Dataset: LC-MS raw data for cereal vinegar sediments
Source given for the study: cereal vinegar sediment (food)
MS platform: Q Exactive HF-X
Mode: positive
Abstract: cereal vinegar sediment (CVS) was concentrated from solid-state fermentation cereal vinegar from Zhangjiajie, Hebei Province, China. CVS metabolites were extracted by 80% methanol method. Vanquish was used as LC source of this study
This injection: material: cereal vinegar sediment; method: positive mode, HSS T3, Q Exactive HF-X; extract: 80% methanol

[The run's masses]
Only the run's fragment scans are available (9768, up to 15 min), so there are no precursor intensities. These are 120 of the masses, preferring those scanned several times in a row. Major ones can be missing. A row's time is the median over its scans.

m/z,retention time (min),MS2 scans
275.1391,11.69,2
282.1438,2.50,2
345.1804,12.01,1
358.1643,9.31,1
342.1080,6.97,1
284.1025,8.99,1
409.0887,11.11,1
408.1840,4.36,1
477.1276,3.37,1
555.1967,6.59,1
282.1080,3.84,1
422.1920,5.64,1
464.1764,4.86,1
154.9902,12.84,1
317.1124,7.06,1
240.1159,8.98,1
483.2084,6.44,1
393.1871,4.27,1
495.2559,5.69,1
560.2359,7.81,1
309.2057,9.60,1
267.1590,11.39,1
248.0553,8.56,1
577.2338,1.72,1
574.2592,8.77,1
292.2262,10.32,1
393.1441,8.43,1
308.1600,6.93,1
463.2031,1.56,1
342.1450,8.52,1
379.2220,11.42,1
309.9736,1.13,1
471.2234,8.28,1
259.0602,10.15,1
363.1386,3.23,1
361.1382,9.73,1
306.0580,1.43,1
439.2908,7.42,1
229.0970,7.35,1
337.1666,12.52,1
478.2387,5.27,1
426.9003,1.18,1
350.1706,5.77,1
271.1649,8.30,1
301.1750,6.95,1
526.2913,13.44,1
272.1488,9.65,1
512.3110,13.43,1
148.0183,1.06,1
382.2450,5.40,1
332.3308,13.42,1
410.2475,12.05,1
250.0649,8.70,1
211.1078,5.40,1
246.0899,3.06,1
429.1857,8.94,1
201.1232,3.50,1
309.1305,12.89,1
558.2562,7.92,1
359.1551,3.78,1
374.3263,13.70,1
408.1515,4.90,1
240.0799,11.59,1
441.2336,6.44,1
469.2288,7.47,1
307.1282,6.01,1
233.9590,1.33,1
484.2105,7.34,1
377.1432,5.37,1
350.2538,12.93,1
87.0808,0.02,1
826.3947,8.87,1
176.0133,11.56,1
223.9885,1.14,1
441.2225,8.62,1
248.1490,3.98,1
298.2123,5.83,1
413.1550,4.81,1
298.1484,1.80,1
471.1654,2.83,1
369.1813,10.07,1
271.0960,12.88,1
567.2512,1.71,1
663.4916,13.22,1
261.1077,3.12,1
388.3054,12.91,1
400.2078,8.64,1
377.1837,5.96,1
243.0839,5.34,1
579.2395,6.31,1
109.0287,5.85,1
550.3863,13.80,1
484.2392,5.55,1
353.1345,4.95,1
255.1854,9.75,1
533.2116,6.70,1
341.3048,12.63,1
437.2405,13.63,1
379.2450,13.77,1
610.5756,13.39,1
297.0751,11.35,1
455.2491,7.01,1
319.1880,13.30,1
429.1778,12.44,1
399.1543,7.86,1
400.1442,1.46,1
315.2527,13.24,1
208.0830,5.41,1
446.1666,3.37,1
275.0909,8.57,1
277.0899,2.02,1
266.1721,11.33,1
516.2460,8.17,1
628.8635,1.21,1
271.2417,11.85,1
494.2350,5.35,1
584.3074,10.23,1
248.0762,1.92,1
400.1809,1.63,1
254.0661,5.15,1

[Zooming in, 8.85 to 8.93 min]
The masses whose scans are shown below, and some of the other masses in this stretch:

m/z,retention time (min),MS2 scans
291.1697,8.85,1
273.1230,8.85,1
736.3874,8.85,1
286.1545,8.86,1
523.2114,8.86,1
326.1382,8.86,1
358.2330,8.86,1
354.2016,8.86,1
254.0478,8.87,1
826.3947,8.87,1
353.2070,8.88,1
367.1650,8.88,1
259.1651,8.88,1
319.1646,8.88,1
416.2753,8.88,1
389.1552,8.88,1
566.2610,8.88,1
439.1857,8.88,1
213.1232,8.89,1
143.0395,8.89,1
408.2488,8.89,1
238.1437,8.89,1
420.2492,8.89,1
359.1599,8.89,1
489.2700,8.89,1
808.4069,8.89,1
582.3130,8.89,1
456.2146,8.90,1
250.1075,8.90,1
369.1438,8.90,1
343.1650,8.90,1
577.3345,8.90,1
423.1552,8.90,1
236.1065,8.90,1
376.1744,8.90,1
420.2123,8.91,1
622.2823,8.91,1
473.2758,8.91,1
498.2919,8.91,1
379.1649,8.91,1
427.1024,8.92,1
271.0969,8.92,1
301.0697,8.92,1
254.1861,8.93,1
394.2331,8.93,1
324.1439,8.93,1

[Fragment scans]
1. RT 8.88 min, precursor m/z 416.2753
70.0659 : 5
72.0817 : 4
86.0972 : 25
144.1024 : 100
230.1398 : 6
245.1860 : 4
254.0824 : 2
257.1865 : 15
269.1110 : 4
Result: C20H38N3O6+; most likely C20H37N3O6 as [M+H]+. No structure assigned.
Peak formulas, by exact mass:
70.0659 = C4H8N+
72.0817 = C4H10N+
86.0972 = C5H12N+
144.1024 = C7H14NO2+
230.1398 = C11H20NO4+ loss of C9H18N2O2
257.1865 = C13H25N2O3+ loss of C7H13NO3

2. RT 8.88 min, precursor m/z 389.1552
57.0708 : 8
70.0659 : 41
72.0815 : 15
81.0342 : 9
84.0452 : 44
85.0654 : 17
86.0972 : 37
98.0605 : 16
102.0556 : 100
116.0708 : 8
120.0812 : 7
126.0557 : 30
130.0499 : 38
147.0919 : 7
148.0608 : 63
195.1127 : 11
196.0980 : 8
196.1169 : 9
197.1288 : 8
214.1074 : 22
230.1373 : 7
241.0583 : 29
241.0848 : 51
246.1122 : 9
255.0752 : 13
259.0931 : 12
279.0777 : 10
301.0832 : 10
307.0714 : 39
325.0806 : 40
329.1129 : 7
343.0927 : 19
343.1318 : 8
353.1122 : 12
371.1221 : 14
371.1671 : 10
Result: C16H25N2O9+; most likely C16H24N2O9 as [M+H]+. No structure assigned. Likely class: Carboxylic acids and derivatives.
Peak formulas, by exact mass:
57.0708 = C4H9+
70.0659 = C4H8N+
72.0815 = C4H10N+
81.0342 = C5H5O+
84.0452 = C4H6NO+
85.0654 = C5H9O+
86.0972 = C5H12N+
98.0605 = C5H8NO+
102.0556 = C4H8NO2+
116.0708 = C5H10NO2+
120.0812 = C8H10N+
126.0557 = C6H8NO2+
130.0499 = C5H8NO3+
147.0919 = C9H11N2+
148.0608 = C5H10NO4+
195.1127 = C10H15N2O2+ loss of C6H10O7
196.0980 = C10H14NO3+ loss of C6H11NO6
197.1288 = C10H17N2O2+ loss of C6H8O7
214.1074 = C10H16NO4+ loss of C6H9NO5
241.0583 = C10H11NO6+•
255.0752 = C11H13NO6+•
259.0931 = C10H15N2O6+ loss of C6H10O3
301.0832 = C15H13N2O5+
325.0806 = C14H15NO8+•
353.1122 = C16H19NO8+•
371.1221 = C16H21NO9+•

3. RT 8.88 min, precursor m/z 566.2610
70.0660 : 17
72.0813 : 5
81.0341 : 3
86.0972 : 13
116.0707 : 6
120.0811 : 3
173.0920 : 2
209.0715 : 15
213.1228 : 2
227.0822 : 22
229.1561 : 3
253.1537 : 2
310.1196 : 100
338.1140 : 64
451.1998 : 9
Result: C29H36N5O7+; most likely C29H35N5O7 as [M+H]+. No structure assigned. Likely class: Carboxylic acids and derivatives.
Peak formulas, by exact mass:
70.0660 = C4H8N+
72.0813 = C4H10N+
86.0972 = C5H12N+
116.0707 = C5H10NO2+
209.0715 = C13H9N2O+
227.0822 = C13H11N2O2+
310.1196 = C17H16N3O3+
338.1140 = C18H16N3O4+
451.1998 = C24H27N4O5+ loss of C5H9NO2
Chance of each structure for C29H35N5O7 [M+H]+:
7% Cc1nc(C(=O)NC(CCC(=O)O)C(=O)NC(CC(C)C)C(=O)N2CCCC2C(=O)O)cc2c1[nH]c1ccccc12 (in silico)
7% CCC(C)C(NC(=O)C(CCC(=O)O)NC(=O)c1cc2c([nH]c3ccccc32)c(C)n1)C(=O)N1CCCC1C(=O)O (in silico)
86% something else

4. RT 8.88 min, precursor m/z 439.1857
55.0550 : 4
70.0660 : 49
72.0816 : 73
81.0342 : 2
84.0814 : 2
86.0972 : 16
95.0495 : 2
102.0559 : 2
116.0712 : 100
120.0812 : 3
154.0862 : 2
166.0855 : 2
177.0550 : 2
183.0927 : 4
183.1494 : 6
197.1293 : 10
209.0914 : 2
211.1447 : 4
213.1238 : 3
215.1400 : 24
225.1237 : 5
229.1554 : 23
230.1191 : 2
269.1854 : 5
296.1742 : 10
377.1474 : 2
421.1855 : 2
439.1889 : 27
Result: Best ion formula, uncertain: C24H27N2O6+.
Peak formulas, by exact mass:
70.0660 = C4H8N+
72.0816 = C4H10N+
86.0972 = C5H12N+
116.0712 = C5H10NO2+
183.0927 = C12H11N2+
183.1494 = C10H19N2O+
197.1293 = C10H17N2O2+
215.1400 = C10H19N2O3+
225.1237 = C11H17N2O3+
439.1889 = C24H27N2O6+ (precursor)

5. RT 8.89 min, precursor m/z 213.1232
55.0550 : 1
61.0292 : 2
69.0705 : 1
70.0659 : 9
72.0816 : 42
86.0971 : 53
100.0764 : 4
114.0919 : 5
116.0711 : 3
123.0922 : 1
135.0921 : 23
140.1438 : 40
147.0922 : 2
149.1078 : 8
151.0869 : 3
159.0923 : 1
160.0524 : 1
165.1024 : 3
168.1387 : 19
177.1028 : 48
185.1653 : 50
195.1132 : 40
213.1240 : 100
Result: C10H17N2O3+; most likely C10H16N2O3 as [M+H]+. No structure assigned. A better scan would help confirm this.
Peak formulas, by exact mass:
70.0659 = C4H8N+ loss of C6H9NO3
72.0816 = C4H10N+ loss of C6H7NO3
86.0971 = C5H12N+ loss of C5H5NO3
100.0764 = C5H10NO+ loss of C5H7NO2
114.0919 = C6H12NO+ loss of C4H5NO2
116.0711 = C5H10NO2+ loss of C5H7NO
135.0921 = C8H11N2+ loss of C2H6O3
149.1078 = C9H13N2+ loss of CH2O2 + H2O
151.0869 = C8H11N2O+ loss of C2H6O2
165.1024 = C9H13N2O+ loss of CH4O2
177.1028 = C10H13N2O+ loss of 2 H2O
195.1132 = C10H15N2O2+ loss of H2O
213.1240 = C10H17N2O3+ (precursor)

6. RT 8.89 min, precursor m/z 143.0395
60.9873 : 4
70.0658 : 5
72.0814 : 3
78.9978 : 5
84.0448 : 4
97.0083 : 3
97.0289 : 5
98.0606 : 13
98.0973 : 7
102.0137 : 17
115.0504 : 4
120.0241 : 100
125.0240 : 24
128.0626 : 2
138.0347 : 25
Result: Fragments with one fitting formula: 98.0606 C5H8NO+.

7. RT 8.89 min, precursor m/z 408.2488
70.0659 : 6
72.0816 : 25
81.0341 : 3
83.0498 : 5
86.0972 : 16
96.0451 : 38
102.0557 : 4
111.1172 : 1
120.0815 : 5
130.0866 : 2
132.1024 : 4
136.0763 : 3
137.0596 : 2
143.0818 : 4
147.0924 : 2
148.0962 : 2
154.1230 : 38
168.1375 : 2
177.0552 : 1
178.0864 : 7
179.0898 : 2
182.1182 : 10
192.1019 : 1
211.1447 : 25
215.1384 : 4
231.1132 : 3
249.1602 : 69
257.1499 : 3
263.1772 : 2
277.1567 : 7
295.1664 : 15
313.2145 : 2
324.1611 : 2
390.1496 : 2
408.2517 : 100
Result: C21H34N3O5+; most likely C21H33N3O5 as [M+H]+. No structure assigned.
Peak formulas, by exact mass:
70.0659 = C4H8N+
72.0816 = C4H10N+
81.0341 = C5H5O+
83.0498 = C5H7O+
86.0972 = C5H12N+
96.0451 = C5H6NO+
102.0557 = C4H8NO2+
120.0815 = C8H10N+
132.1024 = C6H14NO2+
143.0818 = C6H11N2O2+
154.1230 = C9H16NO+
178.0864 = C10H12NO2+
182.1182 = C10H16NO2+
211.1447 = C11H19N2O2+ loss of C10H15NO3
231.1132 = C13H15N2O2+ loss of C8H19NO3
249.1602 = C14H21N2O2+ loss of C7H13NO3
277.1567 = C15H21N2O3+ loss of C6H13NO2
295.1664 = C15H23N2O4+ loss of C6H11NO
408.2517 = C21H34N3O5+ (precursor)

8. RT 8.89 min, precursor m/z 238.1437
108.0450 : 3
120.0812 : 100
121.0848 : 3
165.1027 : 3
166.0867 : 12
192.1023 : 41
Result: C13H20NO3+; most likely C13H19NO3 as [M+H]+. No structure assigned. Likely class: Carboxylic acids and derivatives.
Peak formulas, by exact mass:
120.0812 = C8H10N+ loss of C5H10O3
166.0867 = C9H12NO2+ loss of C4H8O
192.1023 = C11H14NO2+ loss of C2H6O

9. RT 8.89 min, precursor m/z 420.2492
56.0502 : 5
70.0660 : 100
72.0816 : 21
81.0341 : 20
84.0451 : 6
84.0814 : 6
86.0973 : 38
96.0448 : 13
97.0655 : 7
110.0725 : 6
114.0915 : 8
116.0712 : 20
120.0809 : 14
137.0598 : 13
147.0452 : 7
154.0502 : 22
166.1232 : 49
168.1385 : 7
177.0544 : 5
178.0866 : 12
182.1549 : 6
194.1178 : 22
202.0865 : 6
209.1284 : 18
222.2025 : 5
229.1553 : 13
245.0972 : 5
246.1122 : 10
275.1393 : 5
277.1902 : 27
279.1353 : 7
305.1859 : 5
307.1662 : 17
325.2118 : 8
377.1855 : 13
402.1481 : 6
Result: Fragments with one fitting formula: 166.1232 C10H16NO+, 154.0502 C7H8NO3+, 120.0809 C8H10N+, 116.0712 C5H10NO2+, 114.0915 C6H12NO+, 97.0655 C6H9O+, 96.0448 C5H6NO+, 84.0814 C5H10N+, 84.0451 C4H6NO+, 81.0341 C5H5O+, 72.0816 C4H10N+, 56.0502 C3H6N+.

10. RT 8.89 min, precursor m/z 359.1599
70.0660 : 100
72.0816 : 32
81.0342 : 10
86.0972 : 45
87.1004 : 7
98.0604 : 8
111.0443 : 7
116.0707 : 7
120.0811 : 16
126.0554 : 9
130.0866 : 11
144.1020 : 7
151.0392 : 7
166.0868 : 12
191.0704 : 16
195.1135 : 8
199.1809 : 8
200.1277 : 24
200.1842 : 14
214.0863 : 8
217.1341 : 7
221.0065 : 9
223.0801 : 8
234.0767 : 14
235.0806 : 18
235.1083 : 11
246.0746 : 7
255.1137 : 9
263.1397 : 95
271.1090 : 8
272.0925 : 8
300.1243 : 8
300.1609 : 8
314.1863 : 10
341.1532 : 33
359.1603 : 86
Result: Fragments with one fitting formula: 151.0392 C8H7O3+, 130.0866 C6H12NO2+, 126.0554 C6H8NO2+, 120.0811 C8H10N+, 116.0707 C5H10NO2+, 111.0443 C6H7O2+, 98.0604 C5H8NO+, 86.0972 C5H12N+, 81.0342 C5H5O+, 72.0816 C4H10N+.

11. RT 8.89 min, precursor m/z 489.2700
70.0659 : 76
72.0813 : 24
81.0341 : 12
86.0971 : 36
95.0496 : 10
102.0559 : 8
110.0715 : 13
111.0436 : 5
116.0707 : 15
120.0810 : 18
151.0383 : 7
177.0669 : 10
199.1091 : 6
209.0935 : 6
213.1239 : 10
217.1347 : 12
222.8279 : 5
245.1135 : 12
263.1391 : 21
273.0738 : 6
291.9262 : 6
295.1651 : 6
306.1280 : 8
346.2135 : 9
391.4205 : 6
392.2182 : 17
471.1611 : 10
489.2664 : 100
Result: Best ion formula, uncertain: C25H37N4O6+.
Peak formulas, by exact mass:
70.0659 = C4H8N+
72.0813 = C4H10N+
81.0341 = C5H5O+
86.0971 = C5H12N+
95.0496 = C6H7O+
102.0559 = C4H8NO2+
110.0715 = C5H8N3+
111.0436 = C6H7O2+
116.0707 = C5H10NO2+
120.0810 = C8H10N+
177.0669 = C9H9N2O2+
199.1091 = C9H15N2O3+
209.0935 = C10H13N2O3+
213.1239 = C10H17N2O3+
217.1347 = C13H17N2O+
245.1135 = C10H17N2O5+
263.1391 = C14H19N2O3+
346.2135 = C19H28N3O3+ loss of C6H9NO3
Chance of each structure for C25H36N4O6 [M+H]+:
29% CC(C)C(NC(=O)C(O)C(N)Cc1ccccc1)C(=O)N1CCCC1C(=O)N1CCCC1C(=O)O
71% something else

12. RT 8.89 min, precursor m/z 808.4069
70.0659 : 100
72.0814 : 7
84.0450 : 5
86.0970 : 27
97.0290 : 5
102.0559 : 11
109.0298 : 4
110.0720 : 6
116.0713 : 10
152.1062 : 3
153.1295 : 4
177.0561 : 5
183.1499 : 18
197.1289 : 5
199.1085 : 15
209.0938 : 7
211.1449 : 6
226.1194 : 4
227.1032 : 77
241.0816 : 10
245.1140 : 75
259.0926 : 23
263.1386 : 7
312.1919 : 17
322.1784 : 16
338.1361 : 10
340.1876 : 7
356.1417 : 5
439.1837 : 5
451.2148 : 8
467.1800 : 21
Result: C37H58N7O13+; most likely C37H57N7O13 as [M+H]+. No structure assigned.
Peak formulas, by exact mass:
70.0659 = C4H8N+
72.0814 = C4H10N+
84.0450 = C4H6NO+
86.0970 = C5H12N+
97.0290 = C5H5O2+
102.0559 = C4H8NO2+
110.0720 = C5H8N3+
116.0713 = C5H10NO2+
177.0561 = C10H9O3+
183.1499 = C10H19N2O+
197.1289 = C10H17N2O2+
199.1085 = C9H15N2O3+
209.0938 = C10H13N2O3+
211.1449 = C11H19N2O2+
226.1194 = C10H16N3O3+
227.1032 = C10H15N2O4+
241.0816 = C8H11N5O4+•
245.1140 = C10H17N2O5+
312.1919 = C13H24N6O3+•
338.1361 = C15H20N3O6+
340.1876 = C16H26N3O5+
467.1800 = C20H27N4O9+

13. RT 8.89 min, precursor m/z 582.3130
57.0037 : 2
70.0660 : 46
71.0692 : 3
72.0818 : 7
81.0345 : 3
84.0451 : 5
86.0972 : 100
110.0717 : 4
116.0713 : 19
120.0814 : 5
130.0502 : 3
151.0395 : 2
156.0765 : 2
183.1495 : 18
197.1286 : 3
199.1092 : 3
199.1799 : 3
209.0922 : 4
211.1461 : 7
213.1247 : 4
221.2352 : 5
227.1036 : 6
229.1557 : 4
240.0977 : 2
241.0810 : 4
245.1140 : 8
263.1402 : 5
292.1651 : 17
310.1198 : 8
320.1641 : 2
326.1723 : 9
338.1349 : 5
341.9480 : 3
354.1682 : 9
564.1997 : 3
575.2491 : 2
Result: C27H44N5O9+; most likely C27H43N5O9 as [M+H]+. No structure assigned.
Peak formulas, by exact mass:
70.0660 = C4H8N+
72.0818 = C4H10N+
84.0451 = C4H6NO+
86.0972 = C5H12N+
116.0713 = C5H10NO2+
120.0814 = C8H10N+
183.1495 = C10H19N2O+
227.1036 = C10H15N2O4+
245.1140 = C10H17N2O5+
263.1402 = C14H19N2O3+
310.1198 = C17H16N3O3+
326.1723 = C15H24N3O5+
354.1682 = C16H24N3O6+

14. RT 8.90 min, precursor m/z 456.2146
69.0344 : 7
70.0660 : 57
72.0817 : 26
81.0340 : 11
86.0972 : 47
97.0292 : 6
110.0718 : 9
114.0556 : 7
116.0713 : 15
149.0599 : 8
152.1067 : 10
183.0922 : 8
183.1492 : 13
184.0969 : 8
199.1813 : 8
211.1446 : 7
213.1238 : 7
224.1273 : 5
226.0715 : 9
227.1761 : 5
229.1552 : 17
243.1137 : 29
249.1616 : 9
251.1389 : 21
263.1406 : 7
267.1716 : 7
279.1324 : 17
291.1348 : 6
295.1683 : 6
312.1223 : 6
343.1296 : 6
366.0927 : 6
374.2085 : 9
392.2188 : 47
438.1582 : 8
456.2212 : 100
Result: Fragments with one fitting formula: 116.0713 C5H10NO2+, 114.0556 C5H8NO2+, 110.0718 C5H8N3+, 97.0292 C5H5O2+, 86.0972 C5H12N+, 81.0340 C5H5O+.

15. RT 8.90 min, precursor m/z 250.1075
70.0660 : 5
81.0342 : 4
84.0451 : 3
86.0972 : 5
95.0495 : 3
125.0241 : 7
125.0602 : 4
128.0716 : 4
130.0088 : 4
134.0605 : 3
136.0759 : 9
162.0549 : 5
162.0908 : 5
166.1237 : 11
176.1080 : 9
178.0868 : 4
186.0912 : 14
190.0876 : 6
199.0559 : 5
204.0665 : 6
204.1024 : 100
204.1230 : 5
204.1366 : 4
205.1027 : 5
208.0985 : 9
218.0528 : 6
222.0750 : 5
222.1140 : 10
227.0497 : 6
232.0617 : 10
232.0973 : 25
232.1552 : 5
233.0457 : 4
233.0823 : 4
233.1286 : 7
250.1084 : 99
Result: Ion formula C13H16NO4+; adduct and structure open.
Peak formulas, by exact mass:
70.0660 = C4H8N+ loss of C9H8O4
81.0342 = C5H5O+ loss of C8H11NO3
86.0972 = C5H12N+ loss of C8H4O4
125.0241 = C6H5O3+ loss of C7H11NO
125.0602 = C7H9O2+ loss of C6H7NO2
136.0759 = C8H10NO+ loss of C5H6O3
162.0549 = C9H8NO2+ loss of C4H8O2
166.1237 = C10H16NO+ loss of C3O3
176.1080 = C11H14NO+ loss of C2H2O3
178.0868 = C10H12NO2+ loss of C3H4O2
186.0912 = C12H12NO+ loss of CH2O2 + H2O
190.0876 = C11H12NO2+ loss of C2H4O2
204.0665 = C11H10NO3+ loss of C2H6O
204.1024 = C12H14NO2+ loss of CH2O2
208.0985 = C11H14NO3+ loss of C2H2O
222.1140 = C12H16NO3+ loss of CO
232.0973 = C13H14NO3+ loss of H2O
250.1084 = C13H16NO4+ (precursor)

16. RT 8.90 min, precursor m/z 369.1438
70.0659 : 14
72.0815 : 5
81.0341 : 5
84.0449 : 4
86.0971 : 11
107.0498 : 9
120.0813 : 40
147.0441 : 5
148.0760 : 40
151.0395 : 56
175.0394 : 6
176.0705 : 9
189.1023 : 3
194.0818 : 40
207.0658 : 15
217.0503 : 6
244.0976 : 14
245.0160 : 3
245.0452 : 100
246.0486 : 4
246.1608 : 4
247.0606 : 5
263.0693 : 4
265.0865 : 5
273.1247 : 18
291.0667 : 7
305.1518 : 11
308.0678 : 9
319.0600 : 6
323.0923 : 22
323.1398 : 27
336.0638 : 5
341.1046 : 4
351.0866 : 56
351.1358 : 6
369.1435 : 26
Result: Neutral losses: CH2O2 to 323.1398. Fragments with one fitting formula: 120.0813 C8H10N+, 107.0498 C7H7O+, 86.0971 C5H12N+, 81.0341 C5H5O+, 70.0659 C4H8N+.

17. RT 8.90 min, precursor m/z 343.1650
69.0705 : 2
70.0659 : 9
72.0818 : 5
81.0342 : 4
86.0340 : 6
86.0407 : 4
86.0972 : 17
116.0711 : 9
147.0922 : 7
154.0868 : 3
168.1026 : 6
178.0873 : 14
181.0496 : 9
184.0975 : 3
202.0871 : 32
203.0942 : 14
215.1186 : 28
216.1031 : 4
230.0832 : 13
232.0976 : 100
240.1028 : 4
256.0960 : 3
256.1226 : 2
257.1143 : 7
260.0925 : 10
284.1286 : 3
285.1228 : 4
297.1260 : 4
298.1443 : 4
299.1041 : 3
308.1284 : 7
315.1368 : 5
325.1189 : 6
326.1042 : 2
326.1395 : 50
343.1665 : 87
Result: Ion formula C19H23N2O4+; adduct and structure open.
Peak formulas, by exact mass:
70.0659 = C4H8N+
72.0818 = C4H10N+
81.0342 = C5H5O+
86.0972 = C5H12N+
116.0711 = C5H10NO2+
147.0922 = C9H11N2+ loss of C10H12O4
168.1026 = C9H14NO2+ loss of C10H9NO2
178.0873 = C10H12NO2+ loss of C9H11NO2
181.0496 = C9H9O4+ loss of C10H14N2
202.0871 = C12H12NO2+ loss of C7H11NO2
203.0942 = C12H13NO2+•
215.1186 = C13H15N2O+ loss of C6H8O3
232.0976 = C13H14NO3+ loss of C6H9NO
260.0925 = C14H14NO4+ loss of C5H9N
298.1443 = C18H20NO3+ loss of CH3NO
308.1284 = C19H18NO3+ loss of H2O + NH3
326.1395 = C19H20NO4+ loss of NH3
343.1665 = C19H23N2O4+ (precursor)

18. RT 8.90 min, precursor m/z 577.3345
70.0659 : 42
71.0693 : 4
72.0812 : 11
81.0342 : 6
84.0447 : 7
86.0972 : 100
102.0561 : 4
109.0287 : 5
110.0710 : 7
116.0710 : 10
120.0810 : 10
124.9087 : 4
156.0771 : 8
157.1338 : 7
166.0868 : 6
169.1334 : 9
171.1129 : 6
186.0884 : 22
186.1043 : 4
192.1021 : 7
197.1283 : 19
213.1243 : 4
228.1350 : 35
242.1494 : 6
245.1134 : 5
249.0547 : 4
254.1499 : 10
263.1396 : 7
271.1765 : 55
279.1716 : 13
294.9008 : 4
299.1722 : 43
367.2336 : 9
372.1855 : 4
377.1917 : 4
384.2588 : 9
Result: C28H45N6O7+; most likely C28H44N6O7 as [M+H]+. No structure assigned.
Peak formulas, by exact mass:
70.0659 = C4H8N+
72.0812 = C4H10N+
81.0342 = C5H5O+
84.0447 = C4H6NO+
86.0972 = C5H12N+
102.0561 = C4H8NO2+
109.0287 = C6H5O2+
110.0710 = C5H8N3+
116.0710 = C5H10NO2+
120.0810 = C8H10N+
156.0771 = C6H10N3O2+
157.1338 = C8H17N2O+
166.0868 = C9H12NO2+
169.1334 = C9H17N2O+
171.1129 = C8H15N2O2+
186.0884 = C7H12N3O3+
192.1021 = C11H14NO2+
197.1283 = C8H15N5O+•
213.1243 = C10H17N2O3+
228.1350 = C10H18N3O3+
245.1134 = C10H17N2O5+
254.1499 = C10H18N6O2+•
263.1396 = C14H19N2O3+
279.1716 = C15H23N2O3+
299.1722 = C13H23N4O4+

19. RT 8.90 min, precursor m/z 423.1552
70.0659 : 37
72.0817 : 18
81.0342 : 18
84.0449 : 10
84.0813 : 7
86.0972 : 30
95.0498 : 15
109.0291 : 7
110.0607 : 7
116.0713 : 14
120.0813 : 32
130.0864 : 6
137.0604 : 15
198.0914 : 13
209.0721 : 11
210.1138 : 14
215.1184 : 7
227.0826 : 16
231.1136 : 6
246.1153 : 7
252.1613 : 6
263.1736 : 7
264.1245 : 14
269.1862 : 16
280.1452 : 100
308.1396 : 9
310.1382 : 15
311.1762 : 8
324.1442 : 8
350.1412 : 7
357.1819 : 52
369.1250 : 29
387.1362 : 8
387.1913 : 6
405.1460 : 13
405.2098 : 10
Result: Neutral losses: H2O to 405.1460, 3 H2O to 369.1250. Fragments with one fitting formula: 137.0604 C8H9O2+, 130.0864 C6H12NO2+, 120.0813 C8H10N+, 116.0713 C5H10NO2+, 110.0607 C6H8NO+, 109.0291 C6H5O2+, 95.0498 C6H7O+, 86.0972 C5H12N+, 84.0813 C5H10N+, 84.0449 C4H6NO+, 81.0342 C5H5O+, 70.0659 C4H8N+.

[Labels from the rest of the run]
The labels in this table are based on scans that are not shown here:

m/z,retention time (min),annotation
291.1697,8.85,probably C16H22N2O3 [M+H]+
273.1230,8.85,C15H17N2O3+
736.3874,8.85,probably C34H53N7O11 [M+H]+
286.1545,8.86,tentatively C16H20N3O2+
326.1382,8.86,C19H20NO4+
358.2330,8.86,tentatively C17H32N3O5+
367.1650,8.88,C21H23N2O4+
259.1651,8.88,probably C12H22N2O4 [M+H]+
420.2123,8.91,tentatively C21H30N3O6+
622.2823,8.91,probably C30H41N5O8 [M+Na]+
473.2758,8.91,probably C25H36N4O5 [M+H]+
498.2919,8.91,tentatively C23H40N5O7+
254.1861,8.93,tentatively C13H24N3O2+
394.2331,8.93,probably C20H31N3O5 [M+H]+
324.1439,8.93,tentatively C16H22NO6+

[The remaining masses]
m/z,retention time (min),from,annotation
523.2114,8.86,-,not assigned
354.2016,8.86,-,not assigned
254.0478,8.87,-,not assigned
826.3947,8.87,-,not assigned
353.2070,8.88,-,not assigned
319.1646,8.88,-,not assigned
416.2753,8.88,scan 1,probably C20H37N3O6 [M+H]+
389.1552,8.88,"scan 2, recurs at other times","probably C16H24N2O9 [M+H]+ (perhaps background, or a peak's tail)"
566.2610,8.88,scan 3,probably C29H35N5O7 [M+H]+
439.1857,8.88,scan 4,tentatively C24H27N2O6+
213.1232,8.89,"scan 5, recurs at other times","probably C10H16N2O3 [M+H]+ (perhaps background, or a peak's tail)"
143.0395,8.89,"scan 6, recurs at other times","not assigned (perhaps background, or a peak's tail)"
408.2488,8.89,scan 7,probably C21H33N3O5 [M+H]+
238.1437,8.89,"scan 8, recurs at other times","probably C13H19NO3 [M+H]+ (perhaps background, or a peak's tail)"
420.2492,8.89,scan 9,not assigned
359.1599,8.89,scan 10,not assigned
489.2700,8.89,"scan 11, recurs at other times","tentatively C25H37N4O6+ (perhaps background, or a peak's tail)"
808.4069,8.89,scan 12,probably C37H57N7O13 [M+H]+
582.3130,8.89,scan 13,probably C27H43N5O9 [M+H]+
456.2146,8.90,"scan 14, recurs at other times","not assigned (perhaps background, or a peak's tail)"
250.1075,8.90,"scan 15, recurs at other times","C13H16NO4+ (perhaps background, or a peak's tail)"
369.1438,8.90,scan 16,not assigned
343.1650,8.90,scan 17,C19H23N2O4+
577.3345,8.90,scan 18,probably C28H44N6O7 [M+H]+
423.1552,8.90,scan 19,not assigned
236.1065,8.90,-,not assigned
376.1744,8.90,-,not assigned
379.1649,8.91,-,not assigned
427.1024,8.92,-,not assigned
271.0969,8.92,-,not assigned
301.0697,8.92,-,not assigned